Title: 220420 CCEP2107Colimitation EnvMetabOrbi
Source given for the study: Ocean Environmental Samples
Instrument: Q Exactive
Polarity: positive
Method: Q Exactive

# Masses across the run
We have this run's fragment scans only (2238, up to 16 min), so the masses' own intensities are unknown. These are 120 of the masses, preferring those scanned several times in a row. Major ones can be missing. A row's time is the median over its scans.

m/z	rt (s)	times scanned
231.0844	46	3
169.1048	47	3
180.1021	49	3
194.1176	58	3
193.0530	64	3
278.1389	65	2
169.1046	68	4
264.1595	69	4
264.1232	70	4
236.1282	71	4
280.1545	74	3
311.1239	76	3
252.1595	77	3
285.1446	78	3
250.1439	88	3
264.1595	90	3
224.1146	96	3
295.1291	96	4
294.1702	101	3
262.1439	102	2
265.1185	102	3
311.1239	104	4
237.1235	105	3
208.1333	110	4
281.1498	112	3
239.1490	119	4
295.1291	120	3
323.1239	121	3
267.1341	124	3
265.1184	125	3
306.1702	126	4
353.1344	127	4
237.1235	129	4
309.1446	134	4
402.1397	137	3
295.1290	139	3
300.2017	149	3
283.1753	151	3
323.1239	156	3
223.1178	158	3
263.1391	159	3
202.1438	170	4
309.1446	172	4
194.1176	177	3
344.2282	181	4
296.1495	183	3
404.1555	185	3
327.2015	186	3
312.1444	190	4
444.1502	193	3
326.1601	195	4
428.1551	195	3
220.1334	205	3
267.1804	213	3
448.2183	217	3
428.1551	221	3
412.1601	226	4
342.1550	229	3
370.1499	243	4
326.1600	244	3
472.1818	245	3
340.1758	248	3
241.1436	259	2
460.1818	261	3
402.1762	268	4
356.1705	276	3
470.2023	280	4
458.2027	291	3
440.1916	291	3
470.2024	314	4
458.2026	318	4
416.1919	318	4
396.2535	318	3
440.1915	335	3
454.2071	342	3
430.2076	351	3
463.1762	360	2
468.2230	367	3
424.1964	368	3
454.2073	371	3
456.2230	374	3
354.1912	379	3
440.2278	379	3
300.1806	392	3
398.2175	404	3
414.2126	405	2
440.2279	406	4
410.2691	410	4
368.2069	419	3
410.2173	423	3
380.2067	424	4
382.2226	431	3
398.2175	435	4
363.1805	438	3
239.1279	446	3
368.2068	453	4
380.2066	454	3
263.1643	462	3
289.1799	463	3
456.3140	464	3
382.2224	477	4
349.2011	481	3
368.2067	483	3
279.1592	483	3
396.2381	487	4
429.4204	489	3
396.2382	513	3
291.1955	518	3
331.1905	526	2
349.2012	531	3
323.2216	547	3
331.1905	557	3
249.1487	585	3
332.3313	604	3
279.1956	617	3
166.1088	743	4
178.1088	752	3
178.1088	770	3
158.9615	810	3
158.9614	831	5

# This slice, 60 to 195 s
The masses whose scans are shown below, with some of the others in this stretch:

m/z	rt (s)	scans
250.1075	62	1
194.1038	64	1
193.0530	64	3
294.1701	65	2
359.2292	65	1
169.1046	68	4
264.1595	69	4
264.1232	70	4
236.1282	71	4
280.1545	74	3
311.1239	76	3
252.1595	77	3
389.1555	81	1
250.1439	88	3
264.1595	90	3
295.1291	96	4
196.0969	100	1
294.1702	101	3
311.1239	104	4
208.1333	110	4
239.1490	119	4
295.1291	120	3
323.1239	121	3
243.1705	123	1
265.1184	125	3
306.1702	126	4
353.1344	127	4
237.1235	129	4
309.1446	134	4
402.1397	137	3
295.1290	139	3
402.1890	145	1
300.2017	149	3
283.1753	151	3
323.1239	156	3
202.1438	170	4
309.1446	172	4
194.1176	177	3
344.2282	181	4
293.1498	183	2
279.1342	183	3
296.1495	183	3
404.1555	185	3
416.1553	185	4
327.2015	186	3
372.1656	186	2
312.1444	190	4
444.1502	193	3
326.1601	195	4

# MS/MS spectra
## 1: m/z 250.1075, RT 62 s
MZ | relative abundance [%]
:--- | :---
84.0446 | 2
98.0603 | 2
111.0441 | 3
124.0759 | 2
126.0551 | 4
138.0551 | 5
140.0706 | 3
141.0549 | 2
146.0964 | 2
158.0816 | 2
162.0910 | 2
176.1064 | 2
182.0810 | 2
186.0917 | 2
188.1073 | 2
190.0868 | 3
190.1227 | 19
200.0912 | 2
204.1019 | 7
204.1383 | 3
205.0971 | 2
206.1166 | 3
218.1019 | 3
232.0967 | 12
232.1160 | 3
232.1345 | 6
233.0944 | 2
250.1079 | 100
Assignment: Peaks explained: 232.0967 C13H14NO3+, 204.1019 C12H14NO2+. Composition C13H16NO4+; not identified further. Confidence 0.99.

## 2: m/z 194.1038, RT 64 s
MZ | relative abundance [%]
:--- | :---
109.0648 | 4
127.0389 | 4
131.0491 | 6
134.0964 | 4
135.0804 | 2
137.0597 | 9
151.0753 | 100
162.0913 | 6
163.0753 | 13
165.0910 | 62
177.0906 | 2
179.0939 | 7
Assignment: Tentative composition C8H12N5O+. This scan alone may not settle the call.

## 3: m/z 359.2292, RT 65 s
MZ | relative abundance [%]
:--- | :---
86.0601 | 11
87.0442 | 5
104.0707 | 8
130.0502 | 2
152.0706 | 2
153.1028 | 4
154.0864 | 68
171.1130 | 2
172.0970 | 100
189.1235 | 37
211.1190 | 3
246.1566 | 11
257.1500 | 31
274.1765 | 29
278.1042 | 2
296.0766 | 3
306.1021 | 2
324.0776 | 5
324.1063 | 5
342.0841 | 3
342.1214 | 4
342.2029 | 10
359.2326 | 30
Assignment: C16H31N4O5+; most likely C16H30N4O5 as [M+H]+. No structure assigned. Confidence 0.98. Likely class: Carboxylic acids and derivatives.
Structure candidates for C16H30N4O5 [M+H]+, most likely first:
  NCCCC(=O)NCCCC(=O)NCCCC(=O)NCCCC(=O)O 47%
  other 53%

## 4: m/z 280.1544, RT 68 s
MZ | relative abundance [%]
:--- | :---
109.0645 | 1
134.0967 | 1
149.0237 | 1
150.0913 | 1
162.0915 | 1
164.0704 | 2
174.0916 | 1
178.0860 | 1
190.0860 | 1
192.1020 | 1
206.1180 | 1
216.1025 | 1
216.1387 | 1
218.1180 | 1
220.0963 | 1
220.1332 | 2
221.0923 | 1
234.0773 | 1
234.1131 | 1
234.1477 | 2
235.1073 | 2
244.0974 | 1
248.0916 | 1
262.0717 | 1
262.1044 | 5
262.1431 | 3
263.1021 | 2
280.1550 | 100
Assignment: Peaks explained: 262.1431 C15H20NO3+, 220.1332 C13H18NO2+, 164.0704 C9H10NO2+. Composition C15H22NO4+; not identified further. Confidence 0.95.

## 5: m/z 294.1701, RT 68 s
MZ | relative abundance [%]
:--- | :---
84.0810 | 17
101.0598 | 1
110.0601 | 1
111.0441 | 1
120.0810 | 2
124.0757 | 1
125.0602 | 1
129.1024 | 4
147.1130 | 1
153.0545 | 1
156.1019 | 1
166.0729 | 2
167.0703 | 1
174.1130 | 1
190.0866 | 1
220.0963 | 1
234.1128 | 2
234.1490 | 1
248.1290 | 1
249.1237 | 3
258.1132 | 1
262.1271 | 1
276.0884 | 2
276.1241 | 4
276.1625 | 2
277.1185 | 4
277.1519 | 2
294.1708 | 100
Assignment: Fragments: 248.1290 C14H18NO3+, 234.1128 C13H16NO3+, 174.1130 C8H16NO3+, 125.0602 C7H9O2+, 120.0810 C8H10N+, 84.0810 C5H10N+. Tentative composition C16H24NO4+.

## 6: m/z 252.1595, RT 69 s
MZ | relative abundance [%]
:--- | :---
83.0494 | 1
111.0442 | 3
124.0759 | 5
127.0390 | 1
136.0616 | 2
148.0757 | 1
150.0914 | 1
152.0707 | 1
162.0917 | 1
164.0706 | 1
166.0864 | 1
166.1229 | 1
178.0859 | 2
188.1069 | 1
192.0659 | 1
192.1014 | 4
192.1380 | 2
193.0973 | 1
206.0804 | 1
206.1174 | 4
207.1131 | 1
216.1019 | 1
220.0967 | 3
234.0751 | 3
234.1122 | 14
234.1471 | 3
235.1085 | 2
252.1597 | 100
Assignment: Assigned product ions: 206.1174 C12H16NO2+, 192.1014 C11H14NO2+, 124.0759 C7H10NO+, 111.0442 C6H7O2+. Tentative composition C14H22NO3+.

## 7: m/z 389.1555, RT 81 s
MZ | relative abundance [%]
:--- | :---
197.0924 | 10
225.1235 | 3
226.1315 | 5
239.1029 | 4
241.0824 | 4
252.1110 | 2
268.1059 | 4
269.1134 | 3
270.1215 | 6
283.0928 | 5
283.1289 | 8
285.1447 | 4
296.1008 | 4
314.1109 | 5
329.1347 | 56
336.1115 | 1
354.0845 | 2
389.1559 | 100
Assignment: Assigned ions: 329.1347 C14H21N2O7+, 283.1289 C13H19N2O5+, 197.0924 C9H13N2O3+. C16H25N2O9+; most likely C16H24N2O9 as [M+H]+. No structure assigned. Confidence 0.78. Likely class: Carboxylic acids and derivatives.

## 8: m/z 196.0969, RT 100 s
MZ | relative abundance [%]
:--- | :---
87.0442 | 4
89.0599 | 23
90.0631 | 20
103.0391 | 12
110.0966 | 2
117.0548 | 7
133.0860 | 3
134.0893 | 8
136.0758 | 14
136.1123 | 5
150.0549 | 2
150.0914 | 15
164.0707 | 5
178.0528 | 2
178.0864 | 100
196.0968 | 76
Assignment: Assigned product ions: 178.0864 C10H12NO2+, 89.0599 C4H9O2+. Composition C10H14NO3+; not identified further. Confidence 1.00.

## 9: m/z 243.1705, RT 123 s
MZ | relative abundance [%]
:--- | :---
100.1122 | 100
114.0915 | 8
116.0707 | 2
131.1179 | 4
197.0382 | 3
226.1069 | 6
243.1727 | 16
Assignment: Fragment formulas: 114.0915 C6H12NO+, 100.1122 C6H14N+. C12H23N2O3+; most likely C12H22N2O3 as [M+H]+. No structure assigned. Confidence 0.97. Likely class: Carboxylic acids and derivatives.

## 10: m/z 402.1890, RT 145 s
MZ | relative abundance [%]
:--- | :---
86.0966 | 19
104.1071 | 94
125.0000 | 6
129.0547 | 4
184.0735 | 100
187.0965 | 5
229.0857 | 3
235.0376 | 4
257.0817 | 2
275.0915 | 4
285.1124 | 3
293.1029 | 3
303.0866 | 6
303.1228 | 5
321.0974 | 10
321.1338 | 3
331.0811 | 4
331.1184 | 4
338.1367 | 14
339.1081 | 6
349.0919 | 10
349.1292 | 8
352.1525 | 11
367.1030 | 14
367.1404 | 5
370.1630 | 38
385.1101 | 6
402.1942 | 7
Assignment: C15H33NO9P+; most likely C15H32NO9P as [M+H]+. No structure assigned. Confidence 0.90.

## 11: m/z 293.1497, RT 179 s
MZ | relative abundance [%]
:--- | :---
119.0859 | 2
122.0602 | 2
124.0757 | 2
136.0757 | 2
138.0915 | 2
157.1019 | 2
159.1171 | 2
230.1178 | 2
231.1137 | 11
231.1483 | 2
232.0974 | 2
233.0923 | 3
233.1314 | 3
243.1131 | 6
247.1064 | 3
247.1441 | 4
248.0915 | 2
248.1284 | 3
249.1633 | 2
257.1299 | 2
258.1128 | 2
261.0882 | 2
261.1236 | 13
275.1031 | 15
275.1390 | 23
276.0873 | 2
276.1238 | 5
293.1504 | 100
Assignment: Composition C15H21N2O4+; not identified further. Confidence 0.99.

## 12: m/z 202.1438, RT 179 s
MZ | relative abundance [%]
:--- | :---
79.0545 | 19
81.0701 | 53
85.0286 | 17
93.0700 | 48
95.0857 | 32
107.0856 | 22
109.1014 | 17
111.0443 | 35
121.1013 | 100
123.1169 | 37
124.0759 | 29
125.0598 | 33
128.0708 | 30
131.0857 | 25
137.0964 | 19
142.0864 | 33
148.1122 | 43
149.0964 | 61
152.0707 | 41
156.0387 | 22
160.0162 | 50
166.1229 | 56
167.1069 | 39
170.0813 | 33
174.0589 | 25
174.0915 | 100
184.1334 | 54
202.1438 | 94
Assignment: Composition C10H20NO3+; not identified further. Confidence 0.99.

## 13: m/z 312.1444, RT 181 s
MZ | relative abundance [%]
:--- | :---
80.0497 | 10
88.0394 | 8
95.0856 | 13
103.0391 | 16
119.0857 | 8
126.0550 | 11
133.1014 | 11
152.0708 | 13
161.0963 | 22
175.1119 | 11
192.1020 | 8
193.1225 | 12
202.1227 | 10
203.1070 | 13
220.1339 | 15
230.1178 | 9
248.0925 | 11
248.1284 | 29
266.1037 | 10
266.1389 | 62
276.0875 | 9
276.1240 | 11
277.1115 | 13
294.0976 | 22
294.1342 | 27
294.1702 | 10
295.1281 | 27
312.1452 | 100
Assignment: Fragment formulas: 294.1342 C15H20NO5+, 266.1389 C14H20NO4+, 248.1284 C14H18NO3+, 161.0963 C11H13O+. C15H22NO6+; most likely C15H21NO6 as [M+H]+. No structure assigned. Confidence 0.98.
Structure candidates for C15H21NO6 [M+H]+, most likely first:
  Domoic acid, CC(=CC=CC(C)C(=O)O)C1CNC(C(=O)O)C1CC(=O)O 11%
  other 89%

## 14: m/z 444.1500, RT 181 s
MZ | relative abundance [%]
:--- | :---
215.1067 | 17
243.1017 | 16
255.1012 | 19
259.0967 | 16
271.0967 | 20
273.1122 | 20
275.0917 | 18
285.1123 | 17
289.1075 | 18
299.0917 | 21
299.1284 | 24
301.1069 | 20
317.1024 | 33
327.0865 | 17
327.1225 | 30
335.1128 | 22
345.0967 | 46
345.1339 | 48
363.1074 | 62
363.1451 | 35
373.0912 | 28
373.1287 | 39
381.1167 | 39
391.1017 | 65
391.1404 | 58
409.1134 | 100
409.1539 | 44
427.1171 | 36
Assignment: C19H26NO11+; most likely C19H22O11 as [M+NH4]+. No structure assigned. Confidence 0.97.

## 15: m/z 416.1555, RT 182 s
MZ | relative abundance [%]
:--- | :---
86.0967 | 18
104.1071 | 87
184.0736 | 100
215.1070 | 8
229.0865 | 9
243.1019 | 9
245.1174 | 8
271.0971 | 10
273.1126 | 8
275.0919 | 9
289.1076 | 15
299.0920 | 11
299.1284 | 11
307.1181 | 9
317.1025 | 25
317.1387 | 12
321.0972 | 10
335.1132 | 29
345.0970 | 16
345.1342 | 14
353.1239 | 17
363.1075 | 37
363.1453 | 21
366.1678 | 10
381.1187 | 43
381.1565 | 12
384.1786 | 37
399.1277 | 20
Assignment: Fragments: 399.1277 C18H23O10+, 381.1187 C18H21O9+, 363.1075 C18H19O8+, 353.1239 C17H21O8+, 335.1132 C17H19O7+, 317.1025 C17H17O6+. The ion is best explained as C18H26NO10+.

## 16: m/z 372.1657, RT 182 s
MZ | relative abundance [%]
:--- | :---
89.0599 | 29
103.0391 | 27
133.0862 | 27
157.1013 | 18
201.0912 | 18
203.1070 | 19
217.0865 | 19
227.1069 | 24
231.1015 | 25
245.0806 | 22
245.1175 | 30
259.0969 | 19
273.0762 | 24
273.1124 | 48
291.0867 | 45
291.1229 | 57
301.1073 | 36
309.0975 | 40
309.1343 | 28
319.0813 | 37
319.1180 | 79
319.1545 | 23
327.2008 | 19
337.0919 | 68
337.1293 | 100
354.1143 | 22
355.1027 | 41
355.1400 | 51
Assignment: C17H26NO8+; most likely C17H22O8 as [M+NH4]+. No structure assigned. Confidence 0.99.

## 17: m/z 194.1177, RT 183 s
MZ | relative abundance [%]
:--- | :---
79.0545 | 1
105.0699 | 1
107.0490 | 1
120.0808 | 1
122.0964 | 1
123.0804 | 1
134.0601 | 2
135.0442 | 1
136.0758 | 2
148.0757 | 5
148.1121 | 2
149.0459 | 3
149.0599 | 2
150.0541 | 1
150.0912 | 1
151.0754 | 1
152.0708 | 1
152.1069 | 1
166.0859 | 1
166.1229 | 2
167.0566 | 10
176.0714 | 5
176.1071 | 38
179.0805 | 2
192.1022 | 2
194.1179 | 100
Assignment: C11H16NO2+; most likely C11H15NO2 as [M+H]+. No structure assigned. Confidence 0.87.

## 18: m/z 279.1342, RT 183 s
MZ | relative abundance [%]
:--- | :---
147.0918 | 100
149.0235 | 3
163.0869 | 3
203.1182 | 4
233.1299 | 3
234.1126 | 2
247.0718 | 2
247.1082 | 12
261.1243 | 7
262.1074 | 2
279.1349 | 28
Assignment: Composition C14H19N2O4+; not identified further. Confidence 1.00. Likely class: Nucleoside and nucleotide analogues.

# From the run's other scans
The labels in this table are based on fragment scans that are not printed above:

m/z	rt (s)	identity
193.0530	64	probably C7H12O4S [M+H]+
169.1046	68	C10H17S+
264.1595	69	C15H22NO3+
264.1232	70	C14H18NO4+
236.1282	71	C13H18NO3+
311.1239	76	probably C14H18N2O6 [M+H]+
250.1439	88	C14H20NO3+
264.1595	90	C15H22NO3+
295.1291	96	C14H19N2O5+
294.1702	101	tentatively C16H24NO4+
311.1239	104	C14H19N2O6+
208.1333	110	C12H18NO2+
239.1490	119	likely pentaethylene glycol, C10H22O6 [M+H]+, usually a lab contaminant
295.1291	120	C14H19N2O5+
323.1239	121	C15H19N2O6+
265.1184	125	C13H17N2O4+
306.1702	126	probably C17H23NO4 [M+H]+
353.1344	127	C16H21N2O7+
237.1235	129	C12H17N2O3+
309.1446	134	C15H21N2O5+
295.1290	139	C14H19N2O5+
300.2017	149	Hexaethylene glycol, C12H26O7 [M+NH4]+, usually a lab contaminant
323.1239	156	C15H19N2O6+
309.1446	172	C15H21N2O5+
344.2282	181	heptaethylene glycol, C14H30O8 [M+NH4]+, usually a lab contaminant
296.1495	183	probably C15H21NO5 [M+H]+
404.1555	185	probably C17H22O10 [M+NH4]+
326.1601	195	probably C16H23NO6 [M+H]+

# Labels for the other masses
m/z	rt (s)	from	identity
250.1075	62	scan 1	C13H16NO4+
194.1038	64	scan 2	tentatively C8H12N5O+
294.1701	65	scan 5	tentatively C16H24NO4+
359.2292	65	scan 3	probably C16H30N4O5 [M+H]+
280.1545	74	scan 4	C15H22NO4+
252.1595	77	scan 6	tentatively C14H22NO3+
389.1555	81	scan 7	probably C16H24N2O9 [M+H]+
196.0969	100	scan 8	C10H14NO3+
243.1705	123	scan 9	probably C12H22N2O3 [M+H]+
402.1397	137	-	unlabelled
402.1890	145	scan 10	probably C15H32NO9P [M+H]+
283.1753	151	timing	probably [M+H]+ of the molecule that gives 300.2017 (Hexaethylene glycol), usually a lab contaminant
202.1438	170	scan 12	C10H20NO3+
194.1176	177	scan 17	probably C11H15NO2 [M+H]+
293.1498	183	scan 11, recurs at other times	C15H21N2O4+ (perhaps background, or a peak's tail)
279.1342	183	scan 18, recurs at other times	C14H19N2O4+ (perhaps background, or a peak's tail)
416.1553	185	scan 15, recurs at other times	C18H26NO10+ (perhaps background, or a peak's tail)
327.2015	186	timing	probably [M+H]+ of the molecule that gives 344.2282 (heptaethylene glycol), usually a lab contaminant
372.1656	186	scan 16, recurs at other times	probably C17H22O8 [M+NH4]+ (perhaps background, or a peak's tail)
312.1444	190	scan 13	probably C15H21NO6 [M+H]+
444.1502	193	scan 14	probably C19H22O11 [M+NH4]+

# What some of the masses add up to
- At 149 s, 2 masses probably come from one molecule, Hexaethylene glycol (C12H26O7), usually a lab contaminant: 300.2017 [M+NH4]+ and 283.1753 [M+H]+.
- At 181 s, 2 masses probably come from one molecule, heptaethylene glycol (C14H30O8), usually a lab contaminant: 344.2282 [M+NH4]+ and 327.2015 [M+H]+.